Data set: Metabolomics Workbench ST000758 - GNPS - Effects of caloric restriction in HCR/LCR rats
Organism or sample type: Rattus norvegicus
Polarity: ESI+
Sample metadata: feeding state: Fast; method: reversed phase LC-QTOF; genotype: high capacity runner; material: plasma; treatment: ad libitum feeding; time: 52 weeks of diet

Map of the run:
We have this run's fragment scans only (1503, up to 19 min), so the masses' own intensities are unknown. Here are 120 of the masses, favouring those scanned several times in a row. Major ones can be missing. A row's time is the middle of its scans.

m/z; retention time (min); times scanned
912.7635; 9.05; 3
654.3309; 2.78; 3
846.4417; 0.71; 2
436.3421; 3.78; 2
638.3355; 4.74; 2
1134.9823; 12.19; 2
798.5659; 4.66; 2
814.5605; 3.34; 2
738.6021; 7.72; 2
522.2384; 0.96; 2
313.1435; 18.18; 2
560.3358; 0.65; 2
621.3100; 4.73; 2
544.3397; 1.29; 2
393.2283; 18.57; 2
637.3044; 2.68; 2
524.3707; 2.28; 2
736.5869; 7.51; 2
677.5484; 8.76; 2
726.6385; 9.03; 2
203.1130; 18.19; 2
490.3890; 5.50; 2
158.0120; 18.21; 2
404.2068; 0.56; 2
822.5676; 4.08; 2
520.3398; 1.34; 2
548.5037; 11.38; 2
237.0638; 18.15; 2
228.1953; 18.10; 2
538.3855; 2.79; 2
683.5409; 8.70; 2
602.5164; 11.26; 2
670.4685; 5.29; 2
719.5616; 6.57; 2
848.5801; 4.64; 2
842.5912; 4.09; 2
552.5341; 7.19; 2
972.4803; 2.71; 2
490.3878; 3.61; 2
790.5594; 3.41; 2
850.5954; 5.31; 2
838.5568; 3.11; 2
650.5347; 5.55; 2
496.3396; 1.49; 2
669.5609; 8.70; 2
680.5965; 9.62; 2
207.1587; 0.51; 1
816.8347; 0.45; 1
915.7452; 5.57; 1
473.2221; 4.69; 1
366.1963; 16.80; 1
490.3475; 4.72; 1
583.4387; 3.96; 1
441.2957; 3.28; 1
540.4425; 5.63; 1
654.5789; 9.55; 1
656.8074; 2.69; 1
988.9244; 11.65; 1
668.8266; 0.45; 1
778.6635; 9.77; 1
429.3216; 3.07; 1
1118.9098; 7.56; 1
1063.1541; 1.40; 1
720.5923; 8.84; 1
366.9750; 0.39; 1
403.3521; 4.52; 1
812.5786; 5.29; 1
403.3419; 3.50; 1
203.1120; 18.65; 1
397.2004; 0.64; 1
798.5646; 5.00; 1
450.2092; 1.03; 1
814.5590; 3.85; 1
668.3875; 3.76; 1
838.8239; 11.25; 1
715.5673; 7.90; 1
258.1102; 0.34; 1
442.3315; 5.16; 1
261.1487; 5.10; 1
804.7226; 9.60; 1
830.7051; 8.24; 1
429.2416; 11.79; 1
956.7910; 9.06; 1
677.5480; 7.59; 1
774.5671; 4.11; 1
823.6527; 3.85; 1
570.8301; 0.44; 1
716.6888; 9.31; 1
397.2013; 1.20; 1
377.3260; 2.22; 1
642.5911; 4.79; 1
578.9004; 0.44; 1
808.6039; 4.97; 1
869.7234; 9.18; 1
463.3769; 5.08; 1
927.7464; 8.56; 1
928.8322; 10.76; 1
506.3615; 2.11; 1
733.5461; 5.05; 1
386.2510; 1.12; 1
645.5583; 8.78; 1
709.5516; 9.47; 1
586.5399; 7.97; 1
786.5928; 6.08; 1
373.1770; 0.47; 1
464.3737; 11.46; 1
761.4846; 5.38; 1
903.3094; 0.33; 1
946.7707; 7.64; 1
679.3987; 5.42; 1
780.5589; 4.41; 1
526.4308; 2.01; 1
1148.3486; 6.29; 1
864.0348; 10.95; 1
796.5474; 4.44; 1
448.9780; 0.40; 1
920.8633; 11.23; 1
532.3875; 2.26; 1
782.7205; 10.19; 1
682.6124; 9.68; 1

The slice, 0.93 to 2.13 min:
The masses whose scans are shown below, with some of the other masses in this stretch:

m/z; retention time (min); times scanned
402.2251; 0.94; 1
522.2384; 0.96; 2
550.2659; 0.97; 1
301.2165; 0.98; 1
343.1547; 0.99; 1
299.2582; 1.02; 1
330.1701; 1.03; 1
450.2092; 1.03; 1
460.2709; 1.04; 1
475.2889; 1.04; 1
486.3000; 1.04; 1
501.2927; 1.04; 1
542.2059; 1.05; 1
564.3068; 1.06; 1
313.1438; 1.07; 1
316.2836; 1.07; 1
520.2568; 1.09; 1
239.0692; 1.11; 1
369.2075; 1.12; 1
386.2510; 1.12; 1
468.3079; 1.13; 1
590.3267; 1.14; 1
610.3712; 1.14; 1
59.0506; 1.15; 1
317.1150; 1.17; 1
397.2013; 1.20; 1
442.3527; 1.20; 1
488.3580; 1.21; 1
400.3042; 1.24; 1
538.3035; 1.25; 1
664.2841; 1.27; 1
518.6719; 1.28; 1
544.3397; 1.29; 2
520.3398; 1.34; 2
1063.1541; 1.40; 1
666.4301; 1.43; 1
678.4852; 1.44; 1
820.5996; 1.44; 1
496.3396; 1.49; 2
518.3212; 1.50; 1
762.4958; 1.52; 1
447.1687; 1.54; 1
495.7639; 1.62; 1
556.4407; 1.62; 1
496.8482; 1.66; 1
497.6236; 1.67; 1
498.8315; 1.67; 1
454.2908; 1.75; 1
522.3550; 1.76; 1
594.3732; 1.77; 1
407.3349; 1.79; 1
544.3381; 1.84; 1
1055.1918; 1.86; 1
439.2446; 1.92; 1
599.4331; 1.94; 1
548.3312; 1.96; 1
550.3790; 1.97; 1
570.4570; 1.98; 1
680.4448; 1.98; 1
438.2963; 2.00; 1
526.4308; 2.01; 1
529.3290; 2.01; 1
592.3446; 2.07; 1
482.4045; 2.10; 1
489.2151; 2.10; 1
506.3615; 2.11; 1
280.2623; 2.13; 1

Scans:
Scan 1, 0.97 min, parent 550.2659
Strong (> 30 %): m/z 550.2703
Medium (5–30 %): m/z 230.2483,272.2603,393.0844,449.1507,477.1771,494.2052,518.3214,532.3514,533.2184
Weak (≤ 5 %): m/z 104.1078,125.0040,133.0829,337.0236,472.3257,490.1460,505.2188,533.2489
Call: Losses from the precursor: C4H8 to 494.2052. Low-mass fragments fit 104.1078 C5H14NO+.

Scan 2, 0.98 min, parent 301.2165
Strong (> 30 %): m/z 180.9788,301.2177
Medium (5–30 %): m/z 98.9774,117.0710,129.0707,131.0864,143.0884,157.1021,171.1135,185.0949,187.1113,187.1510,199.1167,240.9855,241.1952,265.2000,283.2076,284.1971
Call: Composition C20H29O2+; not identified further.

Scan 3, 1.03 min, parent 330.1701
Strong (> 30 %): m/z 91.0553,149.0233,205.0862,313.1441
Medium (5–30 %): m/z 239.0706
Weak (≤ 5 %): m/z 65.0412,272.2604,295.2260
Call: Benzyl butyl phthalate, CCCCOC(=O)c1ccccc1C(=O)OCc1ccccc1 or a close isomer (C19H20O4, [M+NH4]+). Confidence 0.99.
Peaks: 313.1441 C19H21O4+ (loss of NH3); 205.0862 C12H13O3+; 149.0233 C8H5O3+; 91.0553 C7H7+

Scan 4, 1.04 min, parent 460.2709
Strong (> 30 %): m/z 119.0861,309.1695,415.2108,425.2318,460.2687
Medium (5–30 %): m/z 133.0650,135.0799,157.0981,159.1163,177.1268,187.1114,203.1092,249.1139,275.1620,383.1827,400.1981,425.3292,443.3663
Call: Ion C26H38NO6+, likely [M+NH4]+ of C26H34O6; structure open. Confidence 0.92.
Peaks: 460.2687 C26H38NO6+ precursor; 425.2318 C26H33O5+ (loss of H2O + NH3); 415.2108 C24H31O6+ (loss of C2H7N); 309.1695 C17H25O5+; 249.1139 C14H17O4+; 187.1114 C13H15O+; 177.1268 C12H17O+; 159.1163 C12H15+; 135.0799 C9H11O+; 133.0650 C9H9O+; 119.0861 C9H11+

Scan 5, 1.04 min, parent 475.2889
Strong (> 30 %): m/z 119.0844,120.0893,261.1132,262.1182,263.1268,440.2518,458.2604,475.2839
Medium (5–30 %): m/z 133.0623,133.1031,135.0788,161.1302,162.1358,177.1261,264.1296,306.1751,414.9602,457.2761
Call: Losses from the precursor: H2O + NH3 to 440.2518.

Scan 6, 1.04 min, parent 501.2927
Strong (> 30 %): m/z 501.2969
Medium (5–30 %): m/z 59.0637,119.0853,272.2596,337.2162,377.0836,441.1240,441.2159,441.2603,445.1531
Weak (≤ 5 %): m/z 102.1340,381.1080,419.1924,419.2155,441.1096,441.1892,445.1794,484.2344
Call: Best ion formula, uncertain: C28H41N2O6+. This ion alone may not settle the call.

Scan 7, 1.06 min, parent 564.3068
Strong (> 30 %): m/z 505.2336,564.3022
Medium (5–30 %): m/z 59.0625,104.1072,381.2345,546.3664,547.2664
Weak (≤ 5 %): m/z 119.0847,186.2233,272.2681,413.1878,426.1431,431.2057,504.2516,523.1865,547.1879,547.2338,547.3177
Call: Ranked ion formulas (unconfirmed): C32H42N3O6+ 0.16. Losses from the precursor: C3H9N to 505.2336. Low-mass fragments fit 104.1072 C5H14NO+.

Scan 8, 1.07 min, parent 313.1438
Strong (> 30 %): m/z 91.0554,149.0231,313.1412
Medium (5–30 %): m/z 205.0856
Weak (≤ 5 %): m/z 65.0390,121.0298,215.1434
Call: Comes out with scan 3, and together they fit one molecule, C19H20O4, as [M+NH4]+ there and [M+H]+ here. [M+H]+ of C19H20O4; probably Benzyl butyl phthalate, CCCCOC(=O)c1ccccc1C(=O)OCc1ccccc1 or a near isomer. Confidence 0.81. Class: Benzene and substituted derivatives.
Peaks: 313.1412 C19H21O4+ precursor; 205.0856 C12H13O3+; 149.0231 C8H5O3+; 91.0554 C7H7+
Ranked candidates for C19H20O4 [M+H]+: Benzyl butyl phthalate, CCCCOC(=O)c1ccccc1C(=O)OCc1ccccc1 (45%); other (55%)

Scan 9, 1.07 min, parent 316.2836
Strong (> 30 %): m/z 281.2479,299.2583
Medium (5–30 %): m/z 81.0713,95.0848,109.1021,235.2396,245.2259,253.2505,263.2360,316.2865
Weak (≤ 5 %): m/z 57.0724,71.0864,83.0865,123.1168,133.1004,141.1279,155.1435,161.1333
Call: Ion C18H38NO3+, likely [M+NH4]+ of C18H34O3; structure open. Confidence 0.98.
Peaks: 316.2865 C18H38NO3+ precursor; 299.2583 C18H35O3+ (loss of NH3); 281.2479 C18H33O2+ (loss of H2O + NH3); 263.2360 C18H31O+ (loss of 2 H2O + NH3); 245.2259 C18H29+; 141.1279 C9H17O+; 123.1168 C9H15+; 109.1021 C8H13+; 95.0848 C7H11+
Ranked candidates for C18H34O3 [M+NH4]+: 10-Oxooctadecanoic acid, CCCCCCCCC(=O)CCCCCCCCC(=O)O (19%); FA 18:1+1O, CCCCCCCCC1OC1CCCCCCCC(=O)O (13%); 9-Oxooctadecanoic acid, CCCCCCCCCC(=O)CCCCCCCC(=O)O (10%); 8-oxo-octadecanoic acid, CCCCCCCCCCC(=O)CCCCCCC(=O)O (3%); 12-Oxooctadecanoic acid, CCCCCCC(=O)CCCCCCCCCCC(=O)O (3%); other (52%)

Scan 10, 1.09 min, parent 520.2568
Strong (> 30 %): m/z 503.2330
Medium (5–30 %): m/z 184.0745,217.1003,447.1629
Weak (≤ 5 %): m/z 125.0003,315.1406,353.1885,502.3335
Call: Ranked ion formulas (unconfirmed): C30H35FN3O4+ 0.29; C31H35N3NaO3+ 0.15; C27H39ClN3O5+ 0.09. Losses from the precursor: NH3 to 503.2330.

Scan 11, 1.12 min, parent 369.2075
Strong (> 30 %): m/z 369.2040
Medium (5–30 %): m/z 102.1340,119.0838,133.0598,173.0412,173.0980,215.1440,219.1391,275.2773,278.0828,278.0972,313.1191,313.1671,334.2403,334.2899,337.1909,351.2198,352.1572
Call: Unknown.

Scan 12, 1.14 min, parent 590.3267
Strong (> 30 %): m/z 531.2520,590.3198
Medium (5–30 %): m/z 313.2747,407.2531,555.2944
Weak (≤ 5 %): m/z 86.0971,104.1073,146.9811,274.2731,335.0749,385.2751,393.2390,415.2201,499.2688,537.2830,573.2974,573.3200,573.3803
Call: A weak lead: LPC 22:6, C30H50NO7P, [M+Na]+. Confidence 0.60.
Peaks: 590.3198 C30H50NNaO7P+ precursor; 573.3200 C30H49NNaO6P+•; 573.2974 C30H47NaO7P+ (loss of NH3); 531.2520 C27H41NaO7P+ (loss of C3H9N); 385.2751 C25H37O3+; 313.2747 C19H37O3+; 146.9811 C2H5NaO4P+; 104.1073 C5H14NO+

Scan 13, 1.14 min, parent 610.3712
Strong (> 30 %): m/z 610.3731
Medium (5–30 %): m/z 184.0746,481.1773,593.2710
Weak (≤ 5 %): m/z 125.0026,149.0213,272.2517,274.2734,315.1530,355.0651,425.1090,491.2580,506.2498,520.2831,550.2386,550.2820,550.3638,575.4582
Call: A weak lead: PC 21:1;O2, C29H56NO10P, [M+H]+. Confidence 0.59.
Peaks: 610.3731 C29H57NO10P+ precursor; 184.0746 C5H15NO4P+

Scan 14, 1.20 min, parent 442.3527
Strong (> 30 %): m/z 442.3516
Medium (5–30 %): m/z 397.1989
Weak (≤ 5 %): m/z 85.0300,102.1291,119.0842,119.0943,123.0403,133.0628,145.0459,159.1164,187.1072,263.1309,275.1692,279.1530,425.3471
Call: Best ion formula, uncertain: C25H48NO5+. This spectrum alone may not be enough to confirm it.

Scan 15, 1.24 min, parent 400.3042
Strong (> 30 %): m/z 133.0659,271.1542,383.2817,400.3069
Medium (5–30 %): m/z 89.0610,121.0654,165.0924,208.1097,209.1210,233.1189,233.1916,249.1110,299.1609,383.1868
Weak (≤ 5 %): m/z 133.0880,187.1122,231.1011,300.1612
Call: [M+NH4]+ of C22H38O5; best candidate, uncertain: Triton X-45(n=4), CC(C)(C)CC(C)(C)c1ccc(OCCOCCOCCOCCO)cc1. Confidence 0.55. Class: Benzene and substituted derivatives.
Peaks: 400.3069 C22H42NO5+ precursor; 383.2817 C22H39O5+ (loss of NH3); 271.1542 C14H23O5+; 187.1122 C13H15O+; 165.0924 C10H13O2+; 133.0659 C9H9O+; 121.0654 C8H9O+
Ranked candidates for C22H38O5 [M+NH4]+: Triton X-45(n=4), CC(C)(C)CC(C)(C)c1ccc(OCCOCCOCCOCCO)cc1 (55%); CCCCCC(C)(C)c1ccc(OCCOCCOCCOCCO)cc1 (3%); other (42%)

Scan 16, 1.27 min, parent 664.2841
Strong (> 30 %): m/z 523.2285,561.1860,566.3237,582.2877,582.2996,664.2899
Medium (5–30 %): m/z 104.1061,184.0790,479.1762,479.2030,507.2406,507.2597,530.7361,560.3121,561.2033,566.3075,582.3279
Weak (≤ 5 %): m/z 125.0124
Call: Losses from the precursor: H3PO4 to 566.3075. Low-mass fragments fit 104.1061 C5H14NO+.

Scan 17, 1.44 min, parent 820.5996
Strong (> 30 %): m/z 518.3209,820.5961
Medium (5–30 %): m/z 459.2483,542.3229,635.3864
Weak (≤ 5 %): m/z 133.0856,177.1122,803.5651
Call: Best ion formula, uncertain: C40H86NO15+. This spectrum alone may not be enough to confirm it. Confidence 0.58.
Peaks: 820.5961 C40H86NO15+ precursor; 635.3864 C28H59O15+; 518.3209 C22H48NO12+

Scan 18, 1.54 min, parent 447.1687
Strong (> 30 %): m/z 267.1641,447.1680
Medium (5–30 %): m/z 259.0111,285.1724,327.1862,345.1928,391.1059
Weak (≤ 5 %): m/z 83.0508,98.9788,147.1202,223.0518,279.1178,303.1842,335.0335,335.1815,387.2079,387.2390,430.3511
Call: Ranked ion formulas (unconfirmed): C21H27N4O5S+ 0.18. Losses from the precursor: C4H8 to 391.1059.

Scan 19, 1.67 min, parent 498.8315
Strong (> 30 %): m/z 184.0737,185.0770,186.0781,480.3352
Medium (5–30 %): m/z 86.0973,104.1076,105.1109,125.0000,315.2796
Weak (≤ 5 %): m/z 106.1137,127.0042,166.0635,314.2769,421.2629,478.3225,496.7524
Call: Low-mass fragments fit 104.1076 C5H14NO+, 86.0973 C5H12N+.

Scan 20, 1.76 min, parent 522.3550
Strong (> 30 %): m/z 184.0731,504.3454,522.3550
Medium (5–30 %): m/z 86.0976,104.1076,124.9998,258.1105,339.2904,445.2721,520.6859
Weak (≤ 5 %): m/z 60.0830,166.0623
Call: Lipid: LPC 18:1 (C26H52NO7P, [M+H]+). Double-bond position and branching are not determined.
Peaks: 522.3550 C26H53NO7P+ precursor; 504.3454 C26H51NO6P+ (loss of H2O); 445.2721 C23H42O6P+; 339.2904 C21H39O3+; 258.1105 C8H21NO6P+; 184.0731 C5H15NO4P+; 166.0623 C5H13NO3P+; 124.9998 C2H6O4P+; 104.1076 C5H14NO+; 86.0976 C5H12N+

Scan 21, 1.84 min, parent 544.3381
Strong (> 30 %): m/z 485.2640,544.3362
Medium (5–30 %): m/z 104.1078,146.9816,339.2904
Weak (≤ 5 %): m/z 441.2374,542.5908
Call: Appears at about the same time as scan 20, and the two masses fit one molecule, C26H52NO7P, as [M+H]+ there and [M+Na]+ here. The ion is then C26H52NNaO7P+.
Peaks: 544.3362 C26H52NNaO7P+ precursor; 485.2640 C23H43NaO7P+ (loss of C3H9N); 339.2904 C21H39O3+; 146.9816 C2H5NaO4P+; 104.1078 C5H14NO+

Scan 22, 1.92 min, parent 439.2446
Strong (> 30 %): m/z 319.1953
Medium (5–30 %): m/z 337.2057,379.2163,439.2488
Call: No annotation.

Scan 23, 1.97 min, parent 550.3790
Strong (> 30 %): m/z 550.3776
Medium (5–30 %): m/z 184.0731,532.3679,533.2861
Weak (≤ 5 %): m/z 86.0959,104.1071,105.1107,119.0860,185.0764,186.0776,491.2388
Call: Best ion formula, uncertain: C28H55NO7P+. The selected precursor is its M+2 isotope peak.

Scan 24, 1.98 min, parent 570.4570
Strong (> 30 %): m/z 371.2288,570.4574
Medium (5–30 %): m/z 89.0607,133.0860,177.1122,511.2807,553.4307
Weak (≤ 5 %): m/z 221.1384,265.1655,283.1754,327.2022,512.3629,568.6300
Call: Ion C29H64NO9+, likely [M+NH4]+ of C29H60O9; structure open. Confidence 0.96. Class: Organooxygen compounds.
Peaks: 570.4574 C29H64NO9+ precursor; 553.4307 C29H61O9+ (loss of NH3); 371.2288 C16H35O9+; 327.2022 C14H31O8+; 283.1754 C12H27O7+; 221.1384 C10H21O5+; 177.1122 C8H17O4+; 133.0860 C6H13O3+; 89.0607 C4H9O2+
Ranked candidates for C29H60O9 [M+NH4]+: CCCCCCCCCCCC(C)OCCOCCOCCOCCOCCOCCOCCOCCO (23%); CCCCCCCCCCCCCOCCOCCOCCOCCOCCOCCOCCOCCO (6%); CCCCCCC(CCCCCC)OCCOCCOCCOCCOCCOCCOCCOCCO (in silico) (3%); other (68%)

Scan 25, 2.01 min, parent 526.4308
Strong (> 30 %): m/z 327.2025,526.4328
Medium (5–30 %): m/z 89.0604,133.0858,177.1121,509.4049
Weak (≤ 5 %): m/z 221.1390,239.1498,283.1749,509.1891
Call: Ion C27H60NO8+, likely [M+NH4]+ of C27H56O8; structure open. Confidence 0.92. Class: Organooxygen compounds.
Peaks: 526.4328 C27H60NO8+ precursor; 509.4049 C27H57O8+ (loss of NH3); 327.2025 C14H31O8+; 283.1749 C12H27O7+

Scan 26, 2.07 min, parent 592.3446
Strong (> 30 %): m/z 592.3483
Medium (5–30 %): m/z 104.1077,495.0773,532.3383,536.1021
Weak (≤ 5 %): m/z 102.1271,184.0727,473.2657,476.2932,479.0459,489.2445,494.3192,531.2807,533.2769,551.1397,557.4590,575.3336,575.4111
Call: Low-mass fragments fit 104.1077 C5H14NO+, 102.1271 C6H16N+.

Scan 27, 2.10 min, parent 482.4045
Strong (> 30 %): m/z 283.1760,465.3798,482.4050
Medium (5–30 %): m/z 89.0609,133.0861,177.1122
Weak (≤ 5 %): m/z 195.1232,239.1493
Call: Ion C25H56NO7+, likely [M+NH4]+ of C25H52O7; structure open. Confidence 0.94. Class: Organooxygen compounds.
Peaks: 482.4050 C25H56NO7+ precursor; 465.3798 C25H53O7+ (loss of NH3); 283.1760 C12H27O7+
Ranked candidates for C25H52O7 [M+NH4]+: CCCCCCCCCCCCCOCCOCCOCCOCCOCCOCCO (22%); CCCCCCCCCCCC(C)OCCOCCOCCOCCOCCOCCO (in silico) (10%); other (68%)

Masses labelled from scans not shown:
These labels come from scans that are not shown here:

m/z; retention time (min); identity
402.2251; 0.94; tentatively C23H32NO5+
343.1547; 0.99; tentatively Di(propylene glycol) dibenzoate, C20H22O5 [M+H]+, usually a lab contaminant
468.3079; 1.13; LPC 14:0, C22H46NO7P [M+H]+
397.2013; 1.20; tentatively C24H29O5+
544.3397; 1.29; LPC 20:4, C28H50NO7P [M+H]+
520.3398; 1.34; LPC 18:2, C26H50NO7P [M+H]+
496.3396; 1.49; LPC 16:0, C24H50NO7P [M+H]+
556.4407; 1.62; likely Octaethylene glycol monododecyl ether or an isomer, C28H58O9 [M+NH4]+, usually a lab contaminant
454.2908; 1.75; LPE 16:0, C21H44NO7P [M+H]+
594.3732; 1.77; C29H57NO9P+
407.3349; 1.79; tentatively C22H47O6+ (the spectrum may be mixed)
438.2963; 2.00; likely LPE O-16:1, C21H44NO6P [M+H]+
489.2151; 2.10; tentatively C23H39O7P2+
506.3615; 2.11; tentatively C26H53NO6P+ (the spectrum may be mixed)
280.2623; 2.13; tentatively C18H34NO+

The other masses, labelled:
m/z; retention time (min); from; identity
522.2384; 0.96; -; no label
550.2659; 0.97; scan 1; no label
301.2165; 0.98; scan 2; probably C20H29O2+
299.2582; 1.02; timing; probably [M+H]+ of the molecule that gives 316.2836 (C18H34O3)
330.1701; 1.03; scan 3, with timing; probably [M+NH4]+ of the molecule that gives 313.1438 (likely Benzyl butyl phthalate or an isomer), usually a lab contaminant
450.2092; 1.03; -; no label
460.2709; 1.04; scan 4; probably C26H34O6 [M+NH4]+
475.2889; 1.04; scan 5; no label
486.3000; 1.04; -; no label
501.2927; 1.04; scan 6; tentatively C28H41N2O6+
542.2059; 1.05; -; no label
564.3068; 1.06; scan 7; no label
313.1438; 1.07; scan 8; likely Benzyl butyl phthalate or an isomer, C19H20O4 [M+H]+, usually a lab contaminant
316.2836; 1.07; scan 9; probably C18H34O3 [M+NH4]+
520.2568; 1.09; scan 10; no label
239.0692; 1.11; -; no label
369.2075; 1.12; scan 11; no label
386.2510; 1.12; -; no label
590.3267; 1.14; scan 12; tentatively LPC 22:6, C30H50NO7P [M+Na]+
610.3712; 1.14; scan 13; tentatively PC 21:1;O2, C29H56NO10P [M+H]+
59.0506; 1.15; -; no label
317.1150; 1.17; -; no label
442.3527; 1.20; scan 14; tentatively C25H48NO5+
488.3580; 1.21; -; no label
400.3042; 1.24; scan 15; tentatively Triton X-45(n=4), C22H38O5 [M+NH4]+, usually a lab contaminant
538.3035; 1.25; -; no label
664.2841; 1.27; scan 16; no label
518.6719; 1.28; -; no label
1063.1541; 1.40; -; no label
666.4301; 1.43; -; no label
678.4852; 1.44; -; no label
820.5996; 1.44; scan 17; tentatively C40H86NO15+
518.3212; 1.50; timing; probably [M+Na]+ of the molecule that gives 496.3396 (LPC 16:0)
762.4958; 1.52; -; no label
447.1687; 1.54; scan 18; no label
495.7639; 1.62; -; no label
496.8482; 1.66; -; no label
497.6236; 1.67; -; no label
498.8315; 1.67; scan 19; no label
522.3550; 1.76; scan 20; LPC 18:1, C26H52NO7P [M+H]+
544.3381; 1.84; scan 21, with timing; probably [M+Na]+ of the molecule that gives 522.3550 (LPC 18:1)
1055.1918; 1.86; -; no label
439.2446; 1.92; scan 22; no label
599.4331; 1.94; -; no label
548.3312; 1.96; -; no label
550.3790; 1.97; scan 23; perhaps an isotope peak of C28H55NO7P+
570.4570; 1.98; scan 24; probably C29H60O9 [M+NH4]+, in a PEG-type series, so probably a contaminant
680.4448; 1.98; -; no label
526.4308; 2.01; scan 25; probably C27H56O8 [M+NH4]+, in a PEG-type series, so probably a contaminant
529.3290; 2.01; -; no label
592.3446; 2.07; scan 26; no label
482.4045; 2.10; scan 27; probably C25H52O7 [M+NH4]+, in a PEG-type series, so probably a contaminant

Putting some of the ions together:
- At 1.07 min, 2 masses probably come from one molecule, likely Benzyl butyl phthalate or an isomer (C19H20O4), usually a lab contaminant: 313.1438 [M+H]+ and 330.1701 [M+NH4]+.
- At 1.07 min, 2 masses probably come from one molecule, C18H34O3: 316.2836 [M+NH4]+ and 299.2582 [M+H]+.
- At 1.49 min, 2 masses probably come from one molecule, LPC 16:0 (C24H50NO7P): 496.3396 [M+H]+ and 518.3212 [M+Na]+.
- At 1.76 min, 2 masses probably come from one molecule, LPC 18:1 (C26H52NO7P): 522.3550 [M+H]+ and 544.3381 [M+Na]+.